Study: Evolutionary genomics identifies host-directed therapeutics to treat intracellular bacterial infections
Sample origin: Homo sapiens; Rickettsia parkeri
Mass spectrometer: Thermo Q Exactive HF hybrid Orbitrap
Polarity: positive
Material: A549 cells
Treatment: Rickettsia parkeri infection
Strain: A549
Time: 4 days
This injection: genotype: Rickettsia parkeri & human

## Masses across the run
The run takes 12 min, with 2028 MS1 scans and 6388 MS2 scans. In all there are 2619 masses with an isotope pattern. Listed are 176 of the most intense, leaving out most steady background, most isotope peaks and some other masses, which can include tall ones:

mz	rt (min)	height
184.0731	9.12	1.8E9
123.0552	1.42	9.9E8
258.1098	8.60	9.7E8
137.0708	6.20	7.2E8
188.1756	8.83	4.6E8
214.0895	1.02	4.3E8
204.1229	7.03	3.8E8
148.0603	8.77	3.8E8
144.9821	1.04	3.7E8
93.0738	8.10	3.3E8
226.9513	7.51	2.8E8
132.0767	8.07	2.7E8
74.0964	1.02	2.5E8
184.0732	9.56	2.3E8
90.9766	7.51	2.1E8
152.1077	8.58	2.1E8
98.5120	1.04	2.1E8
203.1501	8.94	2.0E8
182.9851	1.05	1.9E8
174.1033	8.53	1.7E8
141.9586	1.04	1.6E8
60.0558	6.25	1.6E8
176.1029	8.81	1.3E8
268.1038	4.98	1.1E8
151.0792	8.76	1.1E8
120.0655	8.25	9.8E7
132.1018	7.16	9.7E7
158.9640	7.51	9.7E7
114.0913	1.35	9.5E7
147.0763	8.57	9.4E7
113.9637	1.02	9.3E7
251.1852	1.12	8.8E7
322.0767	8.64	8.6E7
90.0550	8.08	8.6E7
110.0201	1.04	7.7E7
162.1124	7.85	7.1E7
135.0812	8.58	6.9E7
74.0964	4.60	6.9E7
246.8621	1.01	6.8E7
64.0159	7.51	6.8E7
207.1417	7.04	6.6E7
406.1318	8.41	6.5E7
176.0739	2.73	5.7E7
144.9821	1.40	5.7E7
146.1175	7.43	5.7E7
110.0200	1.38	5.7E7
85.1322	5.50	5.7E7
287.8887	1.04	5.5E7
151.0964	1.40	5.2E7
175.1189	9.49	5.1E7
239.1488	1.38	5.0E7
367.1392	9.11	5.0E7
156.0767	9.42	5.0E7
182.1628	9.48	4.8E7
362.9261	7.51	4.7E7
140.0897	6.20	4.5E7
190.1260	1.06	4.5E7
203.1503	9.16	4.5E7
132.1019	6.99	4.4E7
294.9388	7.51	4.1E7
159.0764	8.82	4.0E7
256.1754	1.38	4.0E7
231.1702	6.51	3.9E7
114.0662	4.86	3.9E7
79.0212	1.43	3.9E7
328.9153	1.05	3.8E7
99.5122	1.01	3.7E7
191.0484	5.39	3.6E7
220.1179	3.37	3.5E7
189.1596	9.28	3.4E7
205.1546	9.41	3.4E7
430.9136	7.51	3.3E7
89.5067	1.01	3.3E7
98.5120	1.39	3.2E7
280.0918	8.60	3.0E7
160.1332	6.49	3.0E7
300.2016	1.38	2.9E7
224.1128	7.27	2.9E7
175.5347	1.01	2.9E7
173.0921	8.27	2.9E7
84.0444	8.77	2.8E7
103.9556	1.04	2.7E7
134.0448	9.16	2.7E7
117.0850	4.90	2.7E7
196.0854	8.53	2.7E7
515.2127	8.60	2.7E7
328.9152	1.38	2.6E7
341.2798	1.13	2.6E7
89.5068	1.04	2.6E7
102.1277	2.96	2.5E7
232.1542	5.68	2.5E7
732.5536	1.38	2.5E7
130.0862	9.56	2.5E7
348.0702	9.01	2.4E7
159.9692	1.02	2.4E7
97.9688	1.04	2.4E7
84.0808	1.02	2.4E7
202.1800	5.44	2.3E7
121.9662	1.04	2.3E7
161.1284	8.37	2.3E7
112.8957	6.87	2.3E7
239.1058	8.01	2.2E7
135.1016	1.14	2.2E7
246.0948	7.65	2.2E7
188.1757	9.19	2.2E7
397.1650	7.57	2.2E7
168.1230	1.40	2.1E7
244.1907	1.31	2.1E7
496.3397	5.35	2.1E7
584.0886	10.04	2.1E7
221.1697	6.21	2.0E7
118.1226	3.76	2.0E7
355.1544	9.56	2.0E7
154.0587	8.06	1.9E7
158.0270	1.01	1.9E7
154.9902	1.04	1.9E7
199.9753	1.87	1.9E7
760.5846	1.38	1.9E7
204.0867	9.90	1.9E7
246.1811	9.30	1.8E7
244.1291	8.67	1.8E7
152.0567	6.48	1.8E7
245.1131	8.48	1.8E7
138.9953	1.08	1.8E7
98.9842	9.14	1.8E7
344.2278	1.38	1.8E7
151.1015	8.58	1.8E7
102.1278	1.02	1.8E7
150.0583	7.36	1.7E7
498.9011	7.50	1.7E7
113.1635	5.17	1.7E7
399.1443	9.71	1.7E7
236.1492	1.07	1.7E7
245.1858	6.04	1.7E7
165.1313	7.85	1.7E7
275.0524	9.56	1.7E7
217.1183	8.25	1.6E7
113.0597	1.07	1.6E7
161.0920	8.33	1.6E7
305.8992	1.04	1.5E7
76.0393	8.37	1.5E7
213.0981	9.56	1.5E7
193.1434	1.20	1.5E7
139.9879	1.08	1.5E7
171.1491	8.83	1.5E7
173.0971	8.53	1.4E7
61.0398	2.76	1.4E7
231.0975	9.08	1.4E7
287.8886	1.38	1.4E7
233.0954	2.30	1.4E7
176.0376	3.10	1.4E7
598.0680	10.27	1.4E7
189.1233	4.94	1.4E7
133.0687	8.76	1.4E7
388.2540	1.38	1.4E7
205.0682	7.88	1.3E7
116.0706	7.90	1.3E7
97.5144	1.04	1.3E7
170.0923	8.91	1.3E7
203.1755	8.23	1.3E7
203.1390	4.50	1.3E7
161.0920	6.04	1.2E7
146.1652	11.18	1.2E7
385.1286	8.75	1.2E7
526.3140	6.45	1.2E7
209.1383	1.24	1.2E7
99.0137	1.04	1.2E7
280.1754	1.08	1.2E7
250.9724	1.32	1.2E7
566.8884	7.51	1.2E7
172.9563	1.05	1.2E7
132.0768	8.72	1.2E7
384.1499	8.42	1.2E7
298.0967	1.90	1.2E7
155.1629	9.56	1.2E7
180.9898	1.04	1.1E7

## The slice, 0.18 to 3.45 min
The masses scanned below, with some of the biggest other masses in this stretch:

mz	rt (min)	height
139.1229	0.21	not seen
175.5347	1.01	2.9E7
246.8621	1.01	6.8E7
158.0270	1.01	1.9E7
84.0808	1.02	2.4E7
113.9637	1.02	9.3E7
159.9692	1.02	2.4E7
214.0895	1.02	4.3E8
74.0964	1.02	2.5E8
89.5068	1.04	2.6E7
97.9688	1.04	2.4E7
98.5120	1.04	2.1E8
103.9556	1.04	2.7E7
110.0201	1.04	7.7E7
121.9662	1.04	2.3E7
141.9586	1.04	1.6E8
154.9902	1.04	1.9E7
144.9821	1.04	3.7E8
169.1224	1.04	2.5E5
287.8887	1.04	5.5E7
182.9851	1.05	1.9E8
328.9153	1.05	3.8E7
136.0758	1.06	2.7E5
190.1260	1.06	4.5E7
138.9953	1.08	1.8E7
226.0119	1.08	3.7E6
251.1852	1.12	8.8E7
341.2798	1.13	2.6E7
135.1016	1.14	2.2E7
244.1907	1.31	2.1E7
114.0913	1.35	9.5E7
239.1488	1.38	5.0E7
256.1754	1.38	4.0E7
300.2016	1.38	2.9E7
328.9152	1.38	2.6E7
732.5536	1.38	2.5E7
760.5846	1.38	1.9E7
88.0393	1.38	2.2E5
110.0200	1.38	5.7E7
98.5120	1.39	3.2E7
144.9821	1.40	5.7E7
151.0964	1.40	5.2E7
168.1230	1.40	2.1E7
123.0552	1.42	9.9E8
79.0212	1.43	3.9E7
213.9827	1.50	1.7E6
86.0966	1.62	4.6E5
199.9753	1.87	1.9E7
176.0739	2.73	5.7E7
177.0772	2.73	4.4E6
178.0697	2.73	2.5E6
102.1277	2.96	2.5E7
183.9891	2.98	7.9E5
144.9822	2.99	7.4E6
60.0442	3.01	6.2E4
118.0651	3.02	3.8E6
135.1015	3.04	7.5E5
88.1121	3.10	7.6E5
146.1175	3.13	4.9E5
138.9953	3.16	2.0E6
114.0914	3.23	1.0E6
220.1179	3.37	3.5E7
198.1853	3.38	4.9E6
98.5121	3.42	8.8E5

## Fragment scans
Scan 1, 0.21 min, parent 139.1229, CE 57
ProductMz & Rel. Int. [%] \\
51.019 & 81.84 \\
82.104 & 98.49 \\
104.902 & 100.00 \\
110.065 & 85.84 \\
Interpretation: Best ion formula, uncertain: C8H15N2+. Much of the strong signal is not assigned to this ion.

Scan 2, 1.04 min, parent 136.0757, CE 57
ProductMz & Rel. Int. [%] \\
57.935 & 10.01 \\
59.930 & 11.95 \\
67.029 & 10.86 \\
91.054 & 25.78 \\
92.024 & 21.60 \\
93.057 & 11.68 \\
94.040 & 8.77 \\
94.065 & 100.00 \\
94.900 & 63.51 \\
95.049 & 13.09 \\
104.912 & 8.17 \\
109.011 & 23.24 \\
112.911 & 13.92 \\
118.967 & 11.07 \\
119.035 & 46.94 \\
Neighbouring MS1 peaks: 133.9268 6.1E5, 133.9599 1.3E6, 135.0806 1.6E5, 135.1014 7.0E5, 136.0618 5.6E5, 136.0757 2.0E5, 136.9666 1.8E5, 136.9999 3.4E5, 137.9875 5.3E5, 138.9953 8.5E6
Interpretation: The ion is C8H10NO+. The spectrum may be mixed.

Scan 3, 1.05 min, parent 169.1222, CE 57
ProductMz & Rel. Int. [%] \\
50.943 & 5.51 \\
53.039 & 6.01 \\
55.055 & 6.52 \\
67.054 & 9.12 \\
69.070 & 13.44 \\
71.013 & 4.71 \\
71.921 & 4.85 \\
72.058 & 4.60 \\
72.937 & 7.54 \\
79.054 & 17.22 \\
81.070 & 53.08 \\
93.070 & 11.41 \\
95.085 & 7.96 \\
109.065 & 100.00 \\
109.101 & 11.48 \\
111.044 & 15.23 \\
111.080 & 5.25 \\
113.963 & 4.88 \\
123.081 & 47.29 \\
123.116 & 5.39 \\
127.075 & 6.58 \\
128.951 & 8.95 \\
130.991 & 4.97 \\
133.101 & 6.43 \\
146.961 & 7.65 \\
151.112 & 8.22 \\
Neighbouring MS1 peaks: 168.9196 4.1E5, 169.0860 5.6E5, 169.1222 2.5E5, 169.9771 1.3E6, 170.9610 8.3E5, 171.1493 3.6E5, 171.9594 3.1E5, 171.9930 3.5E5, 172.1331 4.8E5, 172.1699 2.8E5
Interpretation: Ion C10H17O2+, likely [M+H]+ of C10H16O2; structure open. Confidence 0.89. The spectrum may be mixed.
Peak formulas, by exact mass: 151.112: C10H15O+ loss of H2O | 133.101: C10H13+ loss of 2 H2O | 127.075: C7H11O2+ loss of C3H6 | 123.116: C9H15+ loss of CH2O2 | 123.081: C8H11O+ loss of C2H6O | 111.080: C7H11O+ loss of C3H6O | 111.044: C6H7O2+ loss of C4H10 | 109.101: C8H13+ loss of C2H4O2 | 109.065: C7H9O+ loss of C3H8O | 95.085: C7H11+ loss of C3H6O2 | 93.070: C7H9+ loss of C3H8O2 | 81.070: C6H9+ loss of C4H8O2 | 79.054: C6H7+ loss of C4H10O2 | 71.013: C3H3O2+ loss of C7H14 | 69.070: C5H9+ | 67.054: C5H7+ | 55.055: C4H7+ | 53.039: C4H5+
Possible structures for C10H16O2 [M+H]+ (probability): diosphenol, CC1=C(O)C(=O)C(C(C)C)CC1: 0.10 | Geranic acid, CC(C)=CCCC(C)=CC(=O)O: 0.05 | Massoia lactone, CCCCCC1CC=CC(=O)O1: 0.04 | not listed: 0.81

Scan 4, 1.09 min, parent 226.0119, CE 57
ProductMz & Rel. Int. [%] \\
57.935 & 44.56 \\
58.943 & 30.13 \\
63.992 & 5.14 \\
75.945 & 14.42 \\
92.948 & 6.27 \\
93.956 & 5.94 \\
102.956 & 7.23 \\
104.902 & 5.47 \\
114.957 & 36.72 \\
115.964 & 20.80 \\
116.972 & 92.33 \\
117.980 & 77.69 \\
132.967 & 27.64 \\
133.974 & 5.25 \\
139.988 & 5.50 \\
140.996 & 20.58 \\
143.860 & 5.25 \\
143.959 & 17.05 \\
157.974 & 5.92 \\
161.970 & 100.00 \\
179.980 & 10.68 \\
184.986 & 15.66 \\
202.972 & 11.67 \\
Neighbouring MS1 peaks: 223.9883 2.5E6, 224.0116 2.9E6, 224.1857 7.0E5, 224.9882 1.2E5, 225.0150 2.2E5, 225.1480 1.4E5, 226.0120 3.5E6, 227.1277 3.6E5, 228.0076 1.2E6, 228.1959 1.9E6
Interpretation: Likely inorganic or metal-containing ion. Confidence 0.80.

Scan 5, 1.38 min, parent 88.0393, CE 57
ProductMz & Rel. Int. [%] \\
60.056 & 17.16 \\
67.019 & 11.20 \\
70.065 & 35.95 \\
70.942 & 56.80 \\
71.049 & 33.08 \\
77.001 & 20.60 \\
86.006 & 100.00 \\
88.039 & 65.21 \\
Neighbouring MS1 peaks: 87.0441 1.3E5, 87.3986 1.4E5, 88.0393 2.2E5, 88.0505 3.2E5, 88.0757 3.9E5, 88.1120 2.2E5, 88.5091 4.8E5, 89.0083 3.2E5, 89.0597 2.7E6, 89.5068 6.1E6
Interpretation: Best ion formula, uncertain: C3H6NO2+. The spectrum may be mixed.

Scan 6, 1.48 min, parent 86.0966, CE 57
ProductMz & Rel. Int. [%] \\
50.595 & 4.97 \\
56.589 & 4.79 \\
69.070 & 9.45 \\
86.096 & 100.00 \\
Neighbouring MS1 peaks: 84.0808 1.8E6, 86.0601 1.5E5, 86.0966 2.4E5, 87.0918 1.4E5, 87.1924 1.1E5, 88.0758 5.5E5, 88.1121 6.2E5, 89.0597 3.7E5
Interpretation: The ion is C5H12N+. A better scan would help confirm this.

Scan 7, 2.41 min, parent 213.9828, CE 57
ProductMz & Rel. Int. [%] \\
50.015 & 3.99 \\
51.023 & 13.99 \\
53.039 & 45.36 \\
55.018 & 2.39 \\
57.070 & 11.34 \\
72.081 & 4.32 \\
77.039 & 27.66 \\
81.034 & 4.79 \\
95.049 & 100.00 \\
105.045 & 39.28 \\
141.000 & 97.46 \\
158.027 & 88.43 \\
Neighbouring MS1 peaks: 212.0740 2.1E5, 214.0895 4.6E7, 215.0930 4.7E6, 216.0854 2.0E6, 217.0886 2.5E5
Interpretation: Unassigned. The spectrum may be mixed.

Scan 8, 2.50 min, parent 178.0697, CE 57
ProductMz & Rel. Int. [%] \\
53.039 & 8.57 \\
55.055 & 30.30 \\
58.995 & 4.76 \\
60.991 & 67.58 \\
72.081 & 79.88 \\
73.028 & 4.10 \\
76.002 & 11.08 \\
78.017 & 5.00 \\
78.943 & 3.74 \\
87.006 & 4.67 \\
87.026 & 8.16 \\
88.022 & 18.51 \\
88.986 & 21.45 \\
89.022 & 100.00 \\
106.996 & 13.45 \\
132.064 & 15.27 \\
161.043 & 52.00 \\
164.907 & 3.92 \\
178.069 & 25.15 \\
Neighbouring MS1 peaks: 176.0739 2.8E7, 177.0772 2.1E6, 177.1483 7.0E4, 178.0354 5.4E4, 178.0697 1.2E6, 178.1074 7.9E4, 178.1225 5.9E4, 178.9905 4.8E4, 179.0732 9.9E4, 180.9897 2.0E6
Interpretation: Precursor loses NH3 to 161.043, CH2O2 to 132.064. Low-mass fragments fit 72.081 C4H10N+, 53.039 C4H5+.

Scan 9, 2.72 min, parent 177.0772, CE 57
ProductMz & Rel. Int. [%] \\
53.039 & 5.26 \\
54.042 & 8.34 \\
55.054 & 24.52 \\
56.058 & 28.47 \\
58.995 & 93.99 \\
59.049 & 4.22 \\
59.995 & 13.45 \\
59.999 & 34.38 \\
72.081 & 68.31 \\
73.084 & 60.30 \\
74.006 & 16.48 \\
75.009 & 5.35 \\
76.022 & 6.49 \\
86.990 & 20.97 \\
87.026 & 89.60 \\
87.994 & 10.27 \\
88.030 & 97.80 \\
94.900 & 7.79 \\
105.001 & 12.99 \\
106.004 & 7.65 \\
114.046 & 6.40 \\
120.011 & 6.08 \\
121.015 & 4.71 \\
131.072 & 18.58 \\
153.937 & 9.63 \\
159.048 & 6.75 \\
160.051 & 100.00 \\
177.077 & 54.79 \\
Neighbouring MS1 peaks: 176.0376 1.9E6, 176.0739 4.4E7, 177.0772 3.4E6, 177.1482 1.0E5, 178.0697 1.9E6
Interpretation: Ion C7H14NO2S+, likely [M+H]+ of C7H13NO2S; structure open. Confidence 0.91. Class: Carboxylic acids and derivatives. What was isolated is the M+1 isotope of that ion.

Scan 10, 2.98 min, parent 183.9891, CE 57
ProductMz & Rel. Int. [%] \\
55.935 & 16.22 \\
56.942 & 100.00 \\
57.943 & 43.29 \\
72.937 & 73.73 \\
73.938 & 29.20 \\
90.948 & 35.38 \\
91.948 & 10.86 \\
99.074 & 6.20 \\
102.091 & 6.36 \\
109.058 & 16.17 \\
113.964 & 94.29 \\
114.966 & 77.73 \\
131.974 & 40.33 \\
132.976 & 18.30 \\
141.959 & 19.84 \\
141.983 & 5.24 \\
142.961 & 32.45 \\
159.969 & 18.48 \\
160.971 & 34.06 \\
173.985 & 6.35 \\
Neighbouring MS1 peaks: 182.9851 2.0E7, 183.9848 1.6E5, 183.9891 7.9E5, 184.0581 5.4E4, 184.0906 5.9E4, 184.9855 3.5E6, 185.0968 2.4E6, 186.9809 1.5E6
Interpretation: Likely inorganic or metal-containing ion. Confidence 0.80.

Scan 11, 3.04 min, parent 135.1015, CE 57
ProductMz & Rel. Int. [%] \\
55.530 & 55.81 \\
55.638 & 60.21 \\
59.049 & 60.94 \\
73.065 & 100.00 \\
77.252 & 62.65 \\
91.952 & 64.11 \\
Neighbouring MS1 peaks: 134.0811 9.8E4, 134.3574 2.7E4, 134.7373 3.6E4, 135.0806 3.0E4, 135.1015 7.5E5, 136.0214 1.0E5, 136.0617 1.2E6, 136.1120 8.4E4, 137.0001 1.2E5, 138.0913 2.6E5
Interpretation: Ion C6H15O3+, likely [M+H]+ of C6H14O3; structure open. Much of the strong signal is not assigned to this ion.

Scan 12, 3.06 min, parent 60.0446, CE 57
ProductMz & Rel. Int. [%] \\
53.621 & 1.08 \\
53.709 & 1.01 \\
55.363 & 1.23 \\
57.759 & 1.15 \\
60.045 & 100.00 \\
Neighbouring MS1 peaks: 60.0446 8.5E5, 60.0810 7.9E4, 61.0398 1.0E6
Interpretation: The ion is C2H6NO+. Possibly formed in the source.

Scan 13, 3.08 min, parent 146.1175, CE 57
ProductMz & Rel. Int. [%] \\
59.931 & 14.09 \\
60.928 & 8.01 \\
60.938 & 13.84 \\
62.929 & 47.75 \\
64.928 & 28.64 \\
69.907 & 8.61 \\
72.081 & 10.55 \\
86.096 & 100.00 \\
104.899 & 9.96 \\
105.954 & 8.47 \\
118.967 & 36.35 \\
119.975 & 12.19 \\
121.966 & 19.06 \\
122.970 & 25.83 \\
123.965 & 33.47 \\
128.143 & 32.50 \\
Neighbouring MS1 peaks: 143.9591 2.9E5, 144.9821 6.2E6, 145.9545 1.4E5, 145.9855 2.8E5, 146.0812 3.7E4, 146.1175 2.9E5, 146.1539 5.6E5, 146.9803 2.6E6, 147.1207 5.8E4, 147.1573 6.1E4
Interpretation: The ion is C7H16NO2+. A better scan would help confirm this. Much of the strong signal is not assigned to this ion. The spectrum may be mixed.

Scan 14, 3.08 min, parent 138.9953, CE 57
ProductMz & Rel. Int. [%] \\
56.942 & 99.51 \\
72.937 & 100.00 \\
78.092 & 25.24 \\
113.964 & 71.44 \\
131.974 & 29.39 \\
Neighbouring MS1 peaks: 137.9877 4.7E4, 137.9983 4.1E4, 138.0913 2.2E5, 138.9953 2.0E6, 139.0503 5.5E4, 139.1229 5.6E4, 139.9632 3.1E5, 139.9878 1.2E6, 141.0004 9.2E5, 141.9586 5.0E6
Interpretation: Likely inorganic or metal-containing ion. Confidence 0.80.

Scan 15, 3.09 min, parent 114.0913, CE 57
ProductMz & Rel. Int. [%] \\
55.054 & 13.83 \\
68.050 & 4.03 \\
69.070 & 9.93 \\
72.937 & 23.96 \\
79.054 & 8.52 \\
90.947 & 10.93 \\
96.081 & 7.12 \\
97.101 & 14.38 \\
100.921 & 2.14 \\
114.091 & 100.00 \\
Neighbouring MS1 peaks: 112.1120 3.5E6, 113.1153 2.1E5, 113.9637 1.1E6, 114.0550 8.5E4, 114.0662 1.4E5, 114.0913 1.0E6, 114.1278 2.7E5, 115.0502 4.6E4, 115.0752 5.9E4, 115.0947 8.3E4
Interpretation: Ion C6H12NO+, likely [M+H]+ of C6H11NO; structure open. The spectrum may be mixed.

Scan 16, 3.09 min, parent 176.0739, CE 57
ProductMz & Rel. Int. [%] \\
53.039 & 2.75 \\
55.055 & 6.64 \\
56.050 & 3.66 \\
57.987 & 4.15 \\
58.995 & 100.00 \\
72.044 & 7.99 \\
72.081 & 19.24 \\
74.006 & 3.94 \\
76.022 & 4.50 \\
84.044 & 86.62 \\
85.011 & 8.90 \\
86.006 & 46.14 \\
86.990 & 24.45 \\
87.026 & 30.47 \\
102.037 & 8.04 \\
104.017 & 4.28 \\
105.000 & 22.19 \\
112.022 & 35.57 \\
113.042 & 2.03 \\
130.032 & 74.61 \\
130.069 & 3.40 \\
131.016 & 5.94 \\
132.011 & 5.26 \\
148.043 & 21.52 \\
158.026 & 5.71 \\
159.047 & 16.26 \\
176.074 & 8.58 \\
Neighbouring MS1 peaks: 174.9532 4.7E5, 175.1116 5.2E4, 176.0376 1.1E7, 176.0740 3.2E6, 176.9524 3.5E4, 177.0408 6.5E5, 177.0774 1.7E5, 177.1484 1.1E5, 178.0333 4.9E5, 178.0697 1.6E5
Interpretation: Ion C7H14NO2S+, likely [M+H]+ of C7H13NO2S; structure open. Confidence 0.82. Class: Carboxylic acids and derivatives. The spectrum may be mixed.
Peak formulas, by exact mass: 176.074: C7H14NO2S+ (precursor) | 159.047: C7H11O2S+ loss of NH3 | 148.043: C5H10NO2S+ loss of C2H4 | 132.011: C4H6NO2S+ loss of C3H8 | 131.016: C5H7O2S+ loss of C2H7N | 130.032: C5H8NOS+ loss of C2H6O | 112.022: C5H6NS+ | 105.000: C3H5O2S+ loss of C4H9N | 104.017: C3H6NOS+ loss of C4H8O | 102.037: C4H8NS+ loss of C3H6O2 | 87.026: C4H7S+ loss of C3H7NO2 | 86.990: C3H3OS+ loss of C4H11NO | 86.006: C3H4NS+ loss of C4H10O2 | 85.011: C4H5S+ loss of C3H9NO2 | 84.044: C4H6NO+ loss of C3H8OS | 76.022: C2H6NS+ | 72.081: C4H10N+ | 72.044: C3H6NO+ | 58.995: C2H3S+ | 55.055: C4H7+
Possible structures for C7H13NO2S [M+H]+ (probability): 2-propyl-1,3-thiazolidine-4-carboxylic acid, CCCC1NC(C(=O)O)CS1: 0.18 | 2-propan-2-yl-1,3-thiazolidine-4-carboxylic acid, CC(C)C1NC(C(=O)O)CS1: 0.07 | not listed: 0.75

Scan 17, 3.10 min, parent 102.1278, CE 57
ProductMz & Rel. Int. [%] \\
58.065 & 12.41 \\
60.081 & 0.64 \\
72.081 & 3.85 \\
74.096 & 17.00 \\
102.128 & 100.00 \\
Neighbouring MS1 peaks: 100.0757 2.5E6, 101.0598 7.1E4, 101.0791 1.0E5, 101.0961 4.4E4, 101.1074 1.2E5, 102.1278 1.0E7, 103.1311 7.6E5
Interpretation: [M+H]+ of C6H15N, probably Triethylamine, CCN(CC)CC. Confidence 0.77.
Peak formulas, by exact mass: 102.128: C6H16N+ (precursor) | 74.096: C4H12N+ loss of C2H4 | 72.081: C4H10N+ loss of C2H6 | 58.065: C3H8N+ loss of C3H8
Possible structures for C6H15N [M+H]+ (probability): Triethylamine, CCN(CC)CC: 0.77 | not listed: 0.23

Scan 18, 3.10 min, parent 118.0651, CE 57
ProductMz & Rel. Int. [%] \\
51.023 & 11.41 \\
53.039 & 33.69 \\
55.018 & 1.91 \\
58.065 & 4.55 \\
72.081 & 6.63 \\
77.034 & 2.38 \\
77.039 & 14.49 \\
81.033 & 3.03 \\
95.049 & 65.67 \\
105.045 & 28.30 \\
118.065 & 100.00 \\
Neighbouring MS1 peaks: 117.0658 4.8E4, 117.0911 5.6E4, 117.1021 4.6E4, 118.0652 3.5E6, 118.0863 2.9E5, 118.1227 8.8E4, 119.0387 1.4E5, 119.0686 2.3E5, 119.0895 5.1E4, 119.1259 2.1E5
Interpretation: The ion is C8H8N+.

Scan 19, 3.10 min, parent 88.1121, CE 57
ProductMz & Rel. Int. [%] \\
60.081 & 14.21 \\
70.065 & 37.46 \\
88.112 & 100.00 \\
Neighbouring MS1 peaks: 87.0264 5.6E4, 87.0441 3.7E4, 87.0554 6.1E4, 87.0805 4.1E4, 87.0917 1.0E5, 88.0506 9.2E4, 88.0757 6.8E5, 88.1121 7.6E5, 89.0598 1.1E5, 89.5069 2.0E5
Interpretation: Ion C5H14N+, likely [M+H]+ of C5H13N; structure open. The spectrum may be mixed.

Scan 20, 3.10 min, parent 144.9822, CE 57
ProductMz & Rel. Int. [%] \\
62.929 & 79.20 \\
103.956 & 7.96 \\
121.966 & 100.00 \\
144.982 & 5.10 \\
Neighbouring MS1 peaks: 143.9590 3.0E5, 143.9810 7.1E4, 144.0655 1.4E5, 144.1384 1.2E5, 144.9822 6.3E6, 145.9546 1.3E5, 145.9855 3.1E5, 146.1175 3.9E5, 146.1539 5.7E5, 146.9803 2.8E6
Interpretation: Likely inorganic or metal-containing ion. Confidence 0.80.

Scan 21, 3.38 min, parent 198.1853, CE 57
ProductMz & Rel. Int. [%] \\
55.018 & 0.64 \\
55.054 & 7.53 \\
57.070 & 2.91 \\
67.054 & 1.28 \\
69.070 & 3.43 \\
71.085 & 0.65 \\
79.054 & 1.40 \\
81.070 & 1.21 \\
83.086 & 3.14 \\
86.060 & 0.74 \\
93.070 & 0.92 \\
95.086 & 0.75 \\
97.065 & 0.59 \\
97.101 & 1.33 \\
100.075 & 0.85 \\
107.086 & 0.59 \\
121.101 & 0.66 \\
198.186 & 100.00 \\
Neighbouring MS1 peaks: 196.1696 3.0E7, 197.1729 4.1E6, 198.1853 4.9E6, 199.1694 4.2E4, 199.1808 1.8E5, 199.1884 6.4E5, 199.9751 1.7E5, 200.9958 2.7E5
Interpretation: [M+H]+ of C12H23NO; a weak lead is Azacyclotridecan-2-one, O=C1CCCCCCCCCCCN1 or something close to it. Confidence 0.50.
Peak formulas, by exact mass: 198.186: C12H24NO+ (precursor) | 121.101: C9H13+ | 107.086: C8H11+ | 100.075: C5H10NO+ loss of C7H14 | 97.101: C7H13+ | 97.065: C6H9O+ | 95.086: C7H11+ | 93.070: C7H9+ | 86.060: C4H8NO+ | 83.086: C6H11+ | 81.070: C6H9+ | 79.054: C6H7+ | 71.085: C5H11+ | 69.070: C5H9+ | 67.054: C5H7+ | 57.070: C4H9+ | 55.054: C4H7+ | 55.018: C3H3O+
Possible structures for C12H23NO [M+H]+ (probability): Azacyclotridecan-2-one, O=C1CCCCCCCCCCCN1: 0.39 | not listed: 0.61

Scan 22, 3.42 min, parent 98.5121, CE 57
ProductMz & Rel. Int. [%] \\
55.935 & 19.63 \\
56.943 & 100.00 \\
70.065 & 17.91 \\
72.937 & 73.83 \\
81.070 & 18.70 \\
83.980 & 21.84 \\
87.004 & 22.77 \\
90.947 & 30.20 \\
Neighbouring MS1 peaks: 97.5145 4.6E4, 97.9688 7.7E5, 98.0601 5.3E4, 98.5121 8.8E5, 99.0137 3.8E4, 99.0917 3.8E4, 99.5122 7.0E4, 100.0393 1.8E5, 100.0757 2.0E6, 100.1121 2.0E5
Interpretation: Not annotated.

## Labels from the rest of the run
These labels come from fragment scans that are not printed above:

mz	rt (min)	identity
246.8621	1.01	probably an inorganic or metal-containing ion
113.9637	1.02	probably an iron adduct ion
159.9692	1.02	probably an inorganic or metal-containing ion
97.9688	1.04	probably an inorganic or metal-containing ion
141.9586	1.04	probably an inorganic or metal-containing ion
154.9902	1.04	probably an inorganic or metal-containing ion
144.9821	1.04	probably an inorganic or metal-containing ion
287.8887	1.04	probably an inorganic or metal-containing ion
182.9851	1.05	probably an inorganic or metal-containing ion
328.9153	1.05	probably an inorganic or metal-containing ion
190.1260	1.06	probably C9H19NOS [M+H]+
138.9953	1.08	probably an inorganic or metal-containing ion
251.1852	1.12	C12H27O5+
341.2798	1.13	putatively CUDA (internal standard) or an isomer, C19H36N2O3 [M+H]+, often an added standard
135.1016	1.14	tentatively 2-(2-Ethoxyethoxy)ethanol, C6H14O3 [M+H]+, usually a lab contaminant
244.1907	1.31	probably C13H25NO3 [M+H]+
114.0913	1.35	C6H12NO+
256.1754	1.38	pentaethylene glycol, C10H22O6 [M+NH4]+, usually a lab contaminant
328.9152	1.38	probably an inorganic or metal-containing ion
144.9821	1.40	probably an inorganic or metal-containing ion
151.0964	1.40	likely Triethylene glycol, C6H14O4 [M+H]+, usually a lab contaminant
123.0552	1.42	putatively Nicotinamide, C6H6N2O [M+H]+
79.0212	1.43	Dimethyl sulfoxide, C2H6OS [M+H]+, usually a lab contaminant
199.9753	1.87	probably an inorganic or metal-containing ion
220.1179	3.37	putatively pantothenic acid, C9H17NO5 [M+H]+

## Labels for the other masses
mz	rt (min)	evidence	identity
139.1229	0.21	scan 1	tentatively C8H15N2+ (the spectrum may be mixed) (not in the survey scan, so doubtful)
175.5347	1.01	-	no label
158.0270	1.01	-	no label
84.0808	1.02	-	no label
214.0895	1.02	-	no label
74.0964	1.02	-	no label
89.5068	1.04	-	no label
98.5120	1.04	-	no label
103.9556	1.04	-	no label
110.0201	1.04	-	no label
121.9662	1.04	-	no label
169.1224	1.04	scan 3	probably C10H16O2 [M+H]+ (the spectrum may be mixed)
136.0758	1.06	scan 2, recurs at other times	probably C8H10NO+ (the spectrum may be mixed) (perhaps background, or a peak's tail)
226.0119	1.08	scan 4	probably an inorganic or metal-containing ion
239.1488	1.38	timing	probably [M+H]+ of the molecule that gives 256.1754 (pentaethylene glycol), usually a lab contaminant
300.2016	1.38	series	likely a PEG-type polymer or detergent, one of a series 44.026 Da apart in neutral mass
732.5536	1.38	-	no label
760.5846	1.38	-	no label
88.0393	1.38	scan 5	tentatively C3H6NO2+ (the spectrum may be mixed)
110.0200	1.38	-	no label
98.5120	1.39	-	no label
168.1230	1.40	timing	probably [M+NH4]+ of the molecule that gives 151.0964 (likely Triethylene glycol), usually a lab contaminant
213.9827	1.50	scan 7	no label
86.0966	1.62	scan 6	probably C5H12N+
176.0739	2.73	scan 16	probably C7H13NO2S [M+H]+ (the spectrum may be mixed)
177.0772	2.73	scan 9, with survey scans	probably an isotope peak of 176.0739
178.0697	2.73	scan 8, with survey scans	probably an isotope peak of 176.0739
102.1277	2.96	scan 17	likely Triethylamine, C6H15N [M+H]+, usually a lab contaminant
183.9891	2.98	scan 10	probably an inorganic or metal-containing ion
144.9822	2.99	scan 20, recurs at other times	probably an inorganic or metal-containing ion (perhaps background, or a peak's tail)
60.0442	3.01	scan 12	probably C2H6NO+
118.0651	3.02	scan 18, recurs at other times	probably C8H8N+ (perhaps background, or a peak's tail)
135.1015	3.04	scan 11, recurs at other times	probably C6H14O3 [M+H]+ (the spectrum may be mixed) (perhaps background, or a peak's tail)
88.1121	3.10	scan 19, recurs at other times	probably C5H13N [M+H]+ (the spectrum may be mixed) (perhaps background, or a peak's tail)
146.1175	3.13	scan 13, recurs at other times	probably C7H16NO2+ (the spectrum may be mixed) (perhaps background, or a peak's tail)
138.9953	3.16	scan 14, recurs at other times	probably an inorganic or metal-containing ion (perhaps background, or a peak's tail)
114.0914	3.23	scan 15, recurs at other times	probably C6H11NO [M+H]+ (the spectrum may be mixed) (perhaps background, or a peak's tail)
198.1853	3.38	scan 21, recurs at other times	tentatively Azacyclotridecan-2-one or an isomer, C12H23NO [M+H]+, usually a lab contaminant (perhaps background, or a peak's tail)
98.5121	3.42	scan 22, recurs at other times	no label (perhaps background, or a peak's tail)

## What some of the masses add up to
- At 1.38 min, 2 masses probably come from one molecule, pentaethylene glycol (C10H22O6), usually a lab contaminant: 256.1754 [M+NH4]+ and 239.1488 [M+H]+.
- At 1.40 min, 2 masses probably come from one molecule, likely Triethylene glycol (C6H14O4), usually a lab contaminant: 151.0964 [M+H]+ and 168.1230 [M+NH4]+.